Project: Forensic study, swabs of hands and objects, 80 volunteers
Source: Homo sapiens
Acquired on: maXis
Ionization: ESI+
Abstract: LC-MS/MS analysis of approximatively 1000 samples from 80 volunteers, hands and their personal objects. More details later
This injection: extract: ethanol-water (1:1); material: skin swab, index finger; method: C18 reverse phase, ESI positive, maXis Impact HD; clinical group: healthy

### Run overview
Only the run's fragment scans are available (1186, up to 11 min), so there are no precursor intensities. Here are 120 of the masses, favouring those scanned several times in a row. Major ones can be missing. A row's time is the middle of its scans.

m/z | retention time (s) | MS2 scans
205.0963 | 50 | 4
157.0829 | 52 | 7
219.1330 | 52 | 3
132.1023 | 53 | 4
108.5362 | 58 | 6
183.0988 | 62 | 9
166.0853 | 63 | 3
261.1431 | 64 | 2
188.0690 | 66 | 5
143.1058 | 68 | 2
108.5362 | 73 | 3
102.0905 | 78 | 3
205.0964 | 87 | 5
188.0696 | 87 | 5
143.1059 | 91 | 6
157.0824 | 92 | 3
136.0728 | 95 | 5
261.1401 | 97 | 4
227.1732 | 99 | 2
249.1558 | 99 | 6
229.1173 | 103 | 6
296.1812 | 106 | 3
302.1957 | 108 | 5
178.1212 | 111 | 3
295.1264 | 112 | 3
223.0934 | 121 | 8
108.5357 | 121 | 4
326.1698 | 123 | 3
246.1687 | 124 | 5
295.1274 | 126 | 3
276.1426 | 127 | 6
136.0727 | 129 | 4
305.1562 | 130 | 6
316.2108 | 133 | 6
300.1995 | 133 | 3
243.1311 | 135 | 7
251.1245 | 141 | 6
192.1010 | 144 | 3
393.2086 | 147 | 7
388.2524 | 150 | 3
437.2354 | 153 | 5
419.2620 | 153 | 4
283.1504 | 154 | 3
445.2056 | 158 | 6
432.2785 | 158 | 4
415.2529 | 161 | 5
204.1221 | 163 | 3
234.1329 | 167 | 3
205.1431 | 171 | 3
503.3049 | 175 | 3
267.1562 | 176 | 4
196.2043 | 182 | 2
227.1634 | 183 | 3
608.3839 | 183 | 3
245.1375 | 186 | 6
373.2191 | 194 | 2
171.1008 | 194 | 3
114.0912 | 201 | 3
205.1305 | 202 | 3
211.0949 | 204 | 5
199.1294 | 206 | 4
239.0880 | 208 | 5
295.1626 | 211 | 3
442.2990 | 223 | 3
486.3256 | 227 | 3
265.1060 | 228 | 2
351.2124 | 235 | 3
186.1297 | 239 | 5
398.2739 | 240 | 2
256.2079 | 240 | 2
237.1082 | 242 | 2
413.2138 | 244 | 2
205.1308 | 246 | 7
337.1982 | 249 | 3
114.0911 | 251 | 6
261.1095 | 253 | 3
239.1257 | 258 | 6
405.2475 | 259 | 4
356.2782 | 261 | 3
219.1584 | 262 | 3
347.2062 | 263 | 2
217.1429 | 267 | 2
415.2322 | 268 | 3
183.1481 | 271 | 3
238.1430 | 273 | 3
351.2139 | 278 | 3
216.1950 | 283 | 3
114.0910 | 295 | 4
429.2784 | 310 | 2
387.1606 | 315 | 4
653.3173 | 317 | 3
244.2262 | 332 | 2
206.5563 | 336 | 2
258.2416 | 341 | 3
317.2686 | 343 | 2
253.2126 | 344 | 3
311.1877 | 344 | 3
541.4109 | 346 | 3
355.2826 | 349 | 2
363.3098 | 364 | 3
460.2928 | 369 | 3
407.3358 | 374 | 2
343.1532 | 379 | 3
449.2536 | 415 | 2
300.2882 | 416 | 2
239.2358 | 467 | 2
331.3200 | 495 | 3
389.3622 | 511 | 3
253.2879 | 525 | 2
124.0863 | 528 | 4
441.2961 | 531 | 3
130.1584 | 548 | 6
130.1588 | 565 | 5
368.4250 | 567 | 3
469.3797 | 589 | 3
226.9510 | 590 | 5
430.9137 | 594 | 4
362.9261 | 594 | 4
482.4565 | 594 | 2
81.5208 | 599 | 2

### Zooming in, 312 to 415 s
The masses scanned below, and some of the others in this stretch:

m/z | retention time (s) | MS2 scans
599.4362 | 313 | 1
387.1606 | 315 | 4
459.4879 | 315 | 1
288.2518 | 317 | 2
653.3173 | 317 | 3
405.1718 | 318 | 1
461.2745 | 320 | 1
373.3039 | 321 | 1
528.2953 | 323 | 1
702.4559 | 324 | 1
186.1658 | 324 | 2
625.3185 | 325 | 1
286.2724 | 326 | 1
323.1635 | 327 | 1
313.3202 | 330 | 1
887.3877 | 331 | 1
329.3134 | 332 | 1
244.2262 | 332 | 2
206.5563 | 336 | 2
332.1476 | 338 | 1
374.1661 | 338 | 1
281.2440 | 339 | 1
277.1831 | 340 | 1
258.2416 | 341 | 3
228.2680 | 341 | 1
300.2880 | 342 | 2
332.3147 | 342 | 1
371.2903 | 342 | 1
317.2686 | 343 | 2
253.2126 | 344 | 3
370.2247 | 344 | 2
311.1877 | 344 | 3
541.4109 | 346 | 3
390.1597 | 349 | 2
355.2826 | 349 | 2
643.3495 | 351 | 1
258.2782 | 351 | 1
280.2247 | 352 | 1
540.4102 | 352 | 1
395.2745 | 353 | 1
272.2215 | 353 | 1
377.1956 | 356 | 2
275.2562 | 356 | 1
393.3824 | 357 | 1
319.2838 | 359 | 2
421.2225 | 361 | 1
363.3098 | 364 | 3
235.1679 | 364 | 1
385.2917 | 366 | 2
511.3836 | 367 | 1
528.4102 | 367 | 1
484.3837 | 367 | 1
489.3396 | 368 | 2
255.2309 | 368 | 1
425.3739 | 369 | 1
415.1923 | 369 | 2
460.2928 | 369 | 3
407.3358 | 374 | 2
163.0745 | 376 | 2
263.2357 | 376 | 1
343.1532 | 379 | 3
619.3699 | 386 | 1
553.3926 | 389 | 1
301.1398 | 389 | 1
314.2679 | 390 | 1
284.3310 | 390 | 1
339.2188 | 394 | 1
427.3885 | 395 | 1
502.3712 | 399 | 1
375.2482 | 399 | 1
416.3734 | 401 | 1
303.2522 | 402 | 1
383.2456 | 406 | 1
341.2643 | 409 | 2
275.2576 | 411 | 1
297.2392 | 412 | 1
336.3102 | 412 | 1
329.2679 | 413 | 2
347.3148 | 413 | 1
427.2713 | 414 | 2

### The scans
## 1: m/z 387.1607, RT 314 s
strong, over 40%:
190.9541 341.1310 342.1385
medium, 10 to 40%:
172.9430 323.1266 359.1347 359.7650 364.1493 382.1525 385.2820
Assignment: Mass differences fit CH3NO to 342.1385.

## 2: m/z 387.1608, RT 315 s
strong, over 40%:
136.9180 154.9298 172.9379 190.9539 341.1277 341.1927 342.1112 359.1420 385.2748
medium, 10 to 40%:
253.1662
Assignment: No confident match or formula.

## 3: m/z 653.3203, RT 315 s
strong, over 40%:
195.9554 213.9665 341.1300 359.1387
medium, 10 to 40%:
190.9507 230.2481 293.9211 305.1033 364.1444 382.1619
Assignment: No annotation.

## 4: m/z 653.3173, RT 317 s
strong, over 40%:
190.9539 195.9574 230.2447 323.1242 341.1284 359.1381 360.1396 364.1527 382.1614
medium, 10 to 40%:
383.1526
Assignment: No confident match or formula.

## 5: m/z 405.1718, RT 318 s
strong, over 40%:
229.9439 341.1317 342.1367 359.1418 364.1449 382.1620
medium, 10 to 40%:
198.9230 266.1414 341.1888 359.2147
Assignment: No confident match or formula.

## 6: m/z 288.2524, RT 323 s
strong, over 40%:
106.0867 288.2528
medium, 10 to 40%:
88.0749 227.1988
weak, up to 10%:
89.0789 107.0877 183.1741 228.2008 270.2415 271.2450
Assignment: [M+H]+ of C16H33NO3: Lauryl diethanolamide, CCCCCCCCCCCC(=O)N(CCO)CCO, or an isomer much like it.
Possible structures for C16H33NO3 [M+H]+ (probability):
  Lauryl diethanolamide, CCCCCCCCCCCC(=O)N(CCO)CCO 15%
  something else 85%
Peak assignments:
  288.2528 C16H34NO3+ precursor
  270.2415 C16H32NO2+ (loss of H2O)
  227.1988 C14H27O2+ (loss of C2H7NO)
  183.1741 C12H23O+
  106.0867 C4H12NO2+
  88.0749 C4H10NO+

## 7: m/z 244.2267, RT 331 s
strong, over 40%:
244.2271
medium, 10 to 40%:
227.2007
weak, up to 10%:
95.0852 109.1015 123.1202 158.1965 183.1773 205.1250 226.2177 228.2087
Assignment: Ion formula C14H30NO2+; adduct and structure open.
Peak assignments:
  244.2271 C14H30NO2+ precursor
  227.2007 C14H27O2+ (loss of NH3)
  109.1015 C8H13+
  95.0852 C7H11+

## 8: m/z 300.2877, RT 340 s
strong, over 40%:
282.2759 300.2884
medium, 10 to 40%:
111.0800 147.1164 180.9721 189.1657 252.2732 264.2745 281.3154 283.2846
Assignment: Ion formula C18H38NO2+; adduct and structure open.

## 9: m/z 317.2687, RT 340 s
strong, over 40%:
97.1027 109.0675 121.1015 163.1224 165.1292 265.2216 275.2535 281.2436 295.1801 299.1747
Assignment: Best ion formula, uncertain: C18H37O4+. Some main peaks are unassigned, so the spectrum may be mixed.

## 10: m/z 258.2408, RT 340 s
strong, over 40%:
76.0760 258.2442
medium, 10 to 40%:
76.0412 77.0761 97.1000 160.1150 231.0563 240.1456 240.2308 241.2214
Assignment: Mass differences fit H2O to 240.2308. Fragments with one fitting formula: 97.1000 C7H13+.

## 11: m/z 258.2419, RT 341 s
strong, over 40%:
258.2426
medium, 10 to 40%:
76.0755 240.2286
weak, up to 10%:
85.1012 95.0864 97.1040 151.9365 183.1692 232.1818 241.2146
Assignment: [M+H]+ of C15H31NO2; a weak lead is Lauric isopropanolamide, CCCCCCCCCCCC(=O)NCC(C)O or something close to it.
Possible structures for C15H31NO2 [M+H]+ (probability):
  Lauric isopropanolamide, CCCCCCCCCCCC(=O)NCC(C)O 21%
  something else 79%
Peak assignments:
  258.2426 C15H32NO2+ precursor
  241.2146 C15H29O2+ (loss of NH3)
  95.0864 C7H11+
  85.1012 C6H13+
  76.0755 C3H10NO+

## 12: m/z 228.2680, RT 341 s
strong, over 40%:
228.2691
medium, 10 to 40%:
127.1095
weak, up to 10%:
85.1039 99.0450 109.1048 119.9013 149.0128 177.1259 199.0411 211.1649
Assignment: Best ion formula, uncertain: C15H34N+.

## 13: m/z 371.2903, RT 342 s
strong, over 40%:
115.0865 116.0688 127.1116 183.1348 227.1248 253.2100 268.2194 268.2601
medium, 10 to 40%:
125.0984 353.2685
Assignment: Fragments with one fitting formula: 115.0865 C5H11N2O+.

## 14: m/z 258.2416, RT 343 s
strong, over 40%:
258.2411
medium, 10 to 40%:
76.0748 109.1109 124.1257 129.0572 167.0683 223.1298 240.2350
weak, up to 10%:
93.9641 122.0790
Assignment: Best ion formula, uncertain: C15H32NO2+.

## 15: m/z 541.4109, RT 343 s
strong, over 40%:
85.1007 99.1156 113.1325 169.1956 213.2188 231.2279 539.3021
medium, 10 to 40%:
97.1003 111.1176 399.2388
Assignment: Fragments with one fitting formula: 169.1956 C12H25+, 113.1325 C8H17+, 111.1176 C8H15+, 99.1156 C7H15+, 97.1003 C7H13+, 85.1007 C6H13+.

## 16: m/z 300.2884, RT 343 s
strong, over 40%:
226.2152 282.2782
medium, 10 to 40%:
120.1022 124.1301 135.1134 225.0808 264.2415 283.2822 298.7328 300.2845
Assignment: Ion formula C18H38NO2+; adduct and structure open.
Peak assignments:
  282.2782 C18H36NO+ (loss of H2O)
  226.2152 C14H28NO+ (loss of C4H10O)
  120.1022 C5H14NO2+

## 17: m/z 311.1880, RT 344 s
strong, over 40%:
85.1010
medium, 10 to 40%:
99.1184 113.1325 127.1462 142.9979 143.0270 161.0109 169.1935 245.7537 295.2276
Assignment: Fragments with one fitting formula: 169.1935 C12H25+, 113.1325 C8H17+, 85.1010 C6H13+.

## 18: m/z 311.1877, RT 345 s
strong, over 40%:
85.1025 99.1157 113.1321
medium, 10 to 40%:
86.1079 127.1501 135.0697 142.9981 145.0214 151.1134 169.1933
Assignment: Fragments with one fitting formula: 142.9981 C5H3O5+, 113.1321 C8H17+, 99.1157 C7H15+.

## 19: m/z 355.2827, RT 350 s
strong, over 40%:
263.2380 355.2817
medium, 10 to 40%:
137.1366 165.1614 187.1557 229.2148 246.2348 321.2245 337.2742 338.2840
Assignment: A weak lead: MG 18:2, C21H38O4, [M+H]+.

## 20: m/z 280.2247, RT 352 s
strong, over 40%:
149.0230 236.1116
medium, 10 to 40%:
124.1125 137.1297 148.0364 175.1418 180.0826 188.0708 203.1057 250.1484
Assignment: No confident match or formula.

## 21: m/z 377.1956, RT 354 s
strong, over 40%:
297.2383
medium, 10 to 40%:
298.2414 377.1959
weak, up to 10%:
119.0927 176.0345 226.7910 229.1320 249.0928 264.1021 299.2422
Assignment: C16H34NaO6S+; most likely C16H34O6S as [M+Na]+. No structure assigned. This scan alone may not settle the call.
Possible structures for C16H34O6S [M+Na]+ (probability):
  2-(2-dodecoxyethoxy)ethyl hydrogen sulfate, CCCCCCCCCCCCOCCOCCOS(=O)(=O)O 33%
  something else 67%
Peak assignments:
  377.1959 C16H34NaO6S+ precursor
  297.2383 C16H34NaO3+ (loss of SO3)

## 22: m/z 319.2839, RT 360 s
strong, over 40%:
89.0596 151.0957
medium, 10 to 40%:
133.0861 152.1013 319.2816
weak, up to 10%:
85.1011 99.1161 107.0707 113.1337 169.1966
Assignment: C18H39O4+; most likely C18H38O4 as [M+H]+. No structure assigned. Class: Organooxygen compounds.
Peak assignments:
  319.2816 C18H39O4+ precursor
  151.0957 C6H15O4+
  107.0707 C4H11O3+
  99.1161 C7H15+
  85.1011 C6H13+

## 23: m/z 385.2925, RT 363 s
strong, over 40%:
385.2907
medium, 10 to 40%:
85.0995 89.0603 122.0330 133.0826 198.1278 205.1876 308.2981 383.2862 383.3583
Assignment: Best ion formula, uncertain: C20H42NaO5+. This ion alone may not settle the call. Some main peaks are unassigned, so the spectrum may be mixed.

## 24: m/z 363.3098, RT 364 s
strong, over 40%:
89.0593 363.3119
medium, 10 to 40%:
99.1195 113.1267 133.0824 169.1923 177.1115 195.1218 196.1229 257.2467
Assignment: [M+H]+ of C20H42O5; a weak lead is 3,6,9,12-Tetraoxatetracosan-1-ol, CCCCCCCCCCCCOCCOCCOCCOCCO or something close to it.

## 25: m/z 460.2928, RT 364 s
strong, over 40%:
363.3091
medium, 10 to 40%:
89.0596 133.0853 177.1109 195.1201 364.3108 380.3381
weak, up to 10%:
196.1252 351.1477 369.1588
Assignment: [M+NH4]+ of C20H42O8S; a weak lead is CCCCCCCCCCCCOCCOCCOCCOCCOS(=O)(=O)O or something close to it.
Peak assignments:
  363.3091 C20H43O5+ (loss of H3NO3S)
  195.1201 C12H19S+
  177.1109 C8H17O4+
  133.0853 C6H13O3+
  89.0596 C4H9O2+

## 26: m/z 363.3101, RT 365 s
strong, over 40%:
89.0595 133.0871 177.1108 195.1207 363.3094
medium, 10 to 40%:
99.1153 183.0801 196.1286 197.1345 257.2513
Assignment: C20H43O5+; most likely C20H42O5 as [M+H]+. No structure assigned. Some main peaks are unassigned, so the spectrum may be mixed.

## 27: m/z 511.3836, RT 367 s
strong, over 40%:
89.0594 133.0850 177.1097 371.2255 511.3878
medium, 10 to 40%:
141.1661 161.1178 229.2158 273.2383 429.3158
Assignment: Fragments with one fitting formula: 89.0594 C4H9O2+.

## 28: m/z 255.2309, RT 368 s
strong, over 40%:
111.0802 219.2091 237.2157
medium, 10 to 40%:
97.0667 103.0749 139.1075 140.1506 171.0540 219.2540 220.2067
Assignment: Ion formula C16H31O2+; adduct and structure open. Some main peaks are unassigned, so the spectrum may be mixed.

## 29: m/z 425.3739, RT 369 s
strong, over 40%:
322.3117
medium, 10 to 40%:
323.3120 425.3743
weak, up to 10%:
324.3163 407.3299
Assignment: [M+H]+ of C25H48N2O3; a weak lead is CCCCCCCCC=CCCCCCCCC(=O)NCCC[N+](C)(C)CC(=O)[O-] or something close to it.
Peak assignments:
  425.3743 C25H49N2O3+ precursor
  322.3117 C21H40NO+

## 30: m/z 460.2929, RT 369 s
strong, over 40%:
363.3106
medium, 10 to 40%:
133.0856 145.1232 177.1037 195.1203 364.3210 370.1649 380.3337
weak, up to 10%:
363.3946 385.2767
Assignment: [M+NH4]+ of C20H42O8S; a weak lead is CCCCCCCCCCCCOCCOCCOCCOCCOS(=O)(=O)O or something close to it. This scan alone may not settle the call.
Peak assignments:
  363.3106 C20H43O5+ (loss of H3NO3S)
  195.1203 C12H19S+
  133.0856 C6H13O3+

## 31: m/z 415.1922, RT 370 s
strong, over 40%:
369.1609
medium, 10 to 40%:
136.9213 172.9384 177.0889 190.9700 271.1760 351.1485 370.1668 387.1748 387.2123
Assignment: Not annotated.

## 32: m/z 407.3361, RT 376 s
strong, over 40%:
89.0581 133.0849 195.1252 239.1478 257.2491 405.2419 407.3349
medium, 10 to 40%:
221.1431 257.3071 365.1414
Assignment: [M+H]+ of C22H46O6; a weak lead is Laureth-5, CCCCCCCCCCCCOCCOCCOCCOCCOCCO or something close to it. Some main peaks are unassigned, so the spectrum may be mixed.

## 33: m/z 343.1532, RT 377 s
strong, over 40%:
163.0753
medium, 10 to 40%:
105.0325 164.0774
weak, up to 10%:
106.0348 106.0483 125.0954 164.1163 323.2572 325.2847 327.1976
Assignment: [M+H]+ of C20H22O5; best candidate, uncertain: Di(propylene glycol) dibenzoate, CC(COCC(C)OC(=O)c1ccccc1)OC(=O)c1ccccc1. This scan alone may not settle the call.
Possible structures for C20H22O5 [M+H]+ (probability):
  Di(propylene glycol) dibenzoate, CC(COCC(C)OC(=O)c1ccccc1)OC(=O)c1ccccc1 50%
  2-(2-benzoyloxypropoxy)propyl benzoate, CC(COC(=O)c1ccccc1)OCC(C)OC(=O)c1ccccc1 7%
  3-(3-benzoyloxypropoxy)propyl benzoate, O=C(OCCCOCCCOC(=O)c1ccccc1)c1ccccc1 6%
  something else 37%
Peak assignments:
  163.0753 C10H11O2+
  105.0325 C7H5O+

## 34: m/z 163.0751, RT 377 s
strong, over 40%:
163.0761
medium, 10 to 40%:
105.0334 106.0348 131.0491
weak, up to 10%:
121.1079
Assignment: Ion formula C10H11O2+; adduct and structure open.
Peak assignments:
  163.0761 C10H11O2+ precursor
  131.0491 C9H7O+ (loss of CH4O)
  105.0334 C7H5O+ (loss of C3H6O)

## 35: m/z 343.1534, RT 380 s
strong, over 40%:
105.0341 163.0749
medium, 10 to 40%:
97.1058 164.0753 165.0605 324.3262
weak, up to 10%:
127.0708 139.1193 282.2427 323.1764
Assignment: [M+H]+ of C20H22O5; best candidate, uncertain: Di(propylene glycol) dibenzoate, CC(COCC(C)OC(=O)c1ccccc1)OC(=O)c1ccccc1.
Possible structures for C20H22O5 [M+H]+ (probability):
  Di(propylene glycol) dibenzoate, CC(COCC(C)OC(=O)c1ccccc1)OC(=O)c1ccccc1 54%
  2-(2-benzoyloxypropoxy)propyl benzoate, CC(COC(=O)c1ccccc1)OCC(C)OC(=O)c1ccccc1 8%
  3-(3-benzoyloxypropoxy)propyl benzoate, O=C(OCCCOCCCOC(=O)c1ccccc1)c1ccccc1 7%
  something else 31%
Peak assignments:
  163.0749 C10H11O2+
  105.0341 C7H5O+

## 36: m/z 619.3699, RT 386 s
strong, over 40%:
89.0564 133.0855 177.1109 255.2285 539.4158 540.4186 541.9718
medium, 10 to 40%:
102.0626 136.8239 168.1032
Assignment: Mass differences fit SO3 to 539.4158.

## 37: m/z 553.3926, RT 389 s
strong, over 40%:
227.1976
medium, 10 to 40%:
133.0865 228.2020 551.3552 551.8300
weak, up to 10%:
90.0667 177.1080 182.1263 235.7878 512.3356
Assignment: C28H57O10+; most likely C28H56O10 as [M+H]+. No structure assigned. Some main peaks are unassigned, so the spectrum may be mixed.

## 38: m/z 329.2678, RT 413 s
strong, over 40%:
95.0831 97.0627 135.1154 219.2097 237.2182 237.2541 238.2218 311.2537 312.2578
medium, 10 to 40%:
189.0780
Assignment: Ion formula C19H37O4+; adduct and structure open. Some main peaks are unassigned, so the spectrum may be mixed.

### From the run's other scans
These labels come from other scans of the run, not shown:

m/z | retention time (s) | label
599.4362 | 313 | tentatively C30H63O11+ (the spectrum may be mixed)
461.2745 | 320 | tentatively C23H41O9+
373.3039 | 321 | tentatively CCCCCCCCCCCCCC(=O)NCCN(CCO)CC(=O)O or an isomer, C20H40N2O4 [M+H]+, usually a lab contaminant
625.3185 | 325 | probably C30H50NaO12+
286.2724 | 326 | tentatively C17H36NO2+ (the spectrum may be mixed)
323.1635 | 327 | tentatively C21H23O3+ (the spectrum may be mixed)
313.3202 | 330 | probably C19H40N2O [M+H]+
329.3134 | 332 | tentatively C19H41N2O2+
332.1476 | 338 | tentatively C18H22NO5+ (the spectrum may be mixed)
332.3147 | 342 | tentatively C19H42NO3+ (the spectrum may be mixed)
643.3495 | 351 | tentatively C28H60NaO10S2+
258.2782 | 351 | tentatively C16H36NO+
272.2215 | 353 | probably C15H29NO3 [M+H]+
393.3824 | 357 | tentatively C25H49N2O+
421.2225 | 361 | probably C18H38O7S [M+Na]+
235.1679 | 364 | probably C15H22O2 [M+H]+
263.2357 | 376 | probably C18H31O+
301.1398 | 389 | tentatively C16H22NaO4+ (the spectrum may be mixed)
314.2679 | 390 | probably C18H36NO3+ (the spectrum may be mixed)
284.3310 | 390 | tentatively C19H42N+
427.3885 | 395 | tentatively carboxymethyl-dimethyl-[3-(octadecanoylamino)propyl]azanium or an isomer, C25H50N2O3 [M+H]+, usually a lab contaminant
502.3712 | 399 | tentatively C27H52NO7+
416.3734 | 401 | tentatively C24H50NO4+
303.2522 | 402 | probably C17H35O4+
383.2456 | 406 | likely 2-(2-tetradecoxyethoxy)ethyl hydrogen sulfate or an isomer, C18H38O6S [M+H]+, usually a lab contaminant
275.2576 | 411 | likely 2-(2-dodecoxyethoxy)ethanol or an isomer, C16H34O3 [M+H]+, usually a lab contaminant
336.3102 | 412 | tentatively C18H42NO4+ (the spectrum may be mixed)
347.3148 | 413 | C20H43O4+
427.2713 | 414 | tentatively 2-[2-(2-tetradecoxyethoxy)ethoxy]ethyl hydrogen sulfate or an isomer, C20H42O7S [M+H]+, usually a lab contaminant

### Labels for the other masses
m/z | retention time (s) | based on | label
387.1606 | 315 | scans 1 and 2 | no label
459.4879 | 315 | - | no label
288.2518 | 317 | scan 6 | Lauryl diethanolamide or an isomer, C16H33NO3 [M+H]+, usually a lab contaminant
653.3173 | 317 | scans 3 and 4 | no label
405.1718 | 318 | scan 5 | no label
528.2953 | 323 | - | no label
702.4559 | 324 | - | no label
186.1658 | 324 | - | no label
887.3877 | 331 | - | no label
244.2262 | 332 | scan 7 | C14H30NO2+
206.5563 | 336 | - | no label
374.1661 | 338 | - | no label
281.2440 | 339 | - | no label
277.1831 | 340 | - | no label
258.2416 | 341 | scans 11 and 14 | tentatively Lauric isopropanolamide or an isomer, C15H31NO2 [M+H]+
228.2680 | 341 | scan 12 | tentatively C15H34N+
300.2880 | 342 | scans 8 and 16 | probably C18H38NO2+
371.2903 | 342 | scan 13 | no label
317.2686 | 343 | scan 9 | tentatively C18H37O4+ (the spectrum may be mixed)
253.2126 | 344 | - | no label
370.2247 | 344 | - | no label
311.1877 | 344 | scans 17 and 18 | no label
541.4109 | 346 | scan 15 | no label
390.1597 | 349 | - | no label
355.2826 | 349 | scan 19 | tentatively MG 18:2, C21H38O4 [M+H]+
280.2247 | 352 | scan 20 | no label
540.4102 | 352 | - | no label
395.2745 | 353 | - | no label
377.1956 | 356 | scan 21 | probably C16H34O6S [M+Na]+
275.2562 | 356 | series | likely an ethoxylated polymer, one of a series with steps of C2H4O
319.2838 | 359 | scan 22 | probably C18H38O4 [M+H]+, in a PEG-type series, so probably a contaminant
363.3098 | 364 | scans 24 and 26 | tentatively 3,6,9,12-Tetraoxatetracosan-1-ol or an isomer, C20H42O5 [M+H]+, usually a lab contaminant
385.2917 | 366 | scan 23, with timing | probably [M+Na]+ of the molecule that gives 363.3098 (tentatively 3,6,9,12-Tetraoxatetracosan-1-ol or an isomer), usually a lab contaminant
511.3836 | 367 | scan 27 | no label
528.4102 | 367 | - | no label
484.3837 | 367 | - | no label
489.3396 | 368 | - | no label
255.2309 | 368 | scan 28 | probably C16H31O2+ (the spectrum may be mixed)
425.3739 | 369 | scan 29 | tentatively CCCCCCCCC=CCCCCCCCC(=O)NCCC[N+](C)(C)CC(=O)[O-] or an isomer, C25H48N2O3 [M+H]+, usually a lab contaminant
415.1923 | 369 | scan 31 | no label
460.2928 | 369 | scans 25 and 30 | tentatively CCCCCCCCCCCCOCCOCCOCCOCCOS(=O)(=O)O or an isomer, C20H42O8S [M+NH4]+, usually a lab contaminant
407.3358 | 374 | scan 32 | tentatively Laureth-5 or an isomer, C22H46O6 [M+H]+ (the spectrum may be mixed), usually a lab contaminant
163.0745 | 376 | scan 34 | C10H11O2+
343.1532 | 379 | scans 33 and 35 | tentatively Di(propylene glycol) dibenzoate, C20H22O5 [M+H]+, usually a lab contaminant
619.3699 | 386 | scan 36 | no label
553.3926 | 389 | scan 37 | probably C28H56O10 [M+H]+ (the spectrum may be mixed)
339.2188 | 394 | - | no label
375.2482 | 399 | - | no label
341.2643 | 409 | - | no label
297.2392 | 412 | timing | probably [M+Na]+ of the molecule that gives 275.2576 (likely 2-(2-dodecoxyethoxy)ethanol or an isomer), usually a lab contaminant
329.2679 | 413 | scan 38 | probably C19H37O4+ (the spectrum may be mixed)

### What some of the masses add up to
- At 364 s, 2 masses probably come from one molecule, tentatively 3,6,9,12-Tetraoxatetracosan-1-ol or an isomer (C20H42O5), usually a lab contaminant: 363.3098 [M+H]+ and 385.2917 [M+Na]+.
- At 411 s, 2 masses probably come from one molecule, likely 2-(2-dodecoxyethoxy)ethanol or an isomer (C16H34O3), usually a lab contaminant: 275.2576 [M+H]+ and 297.2392 [M+Na]+.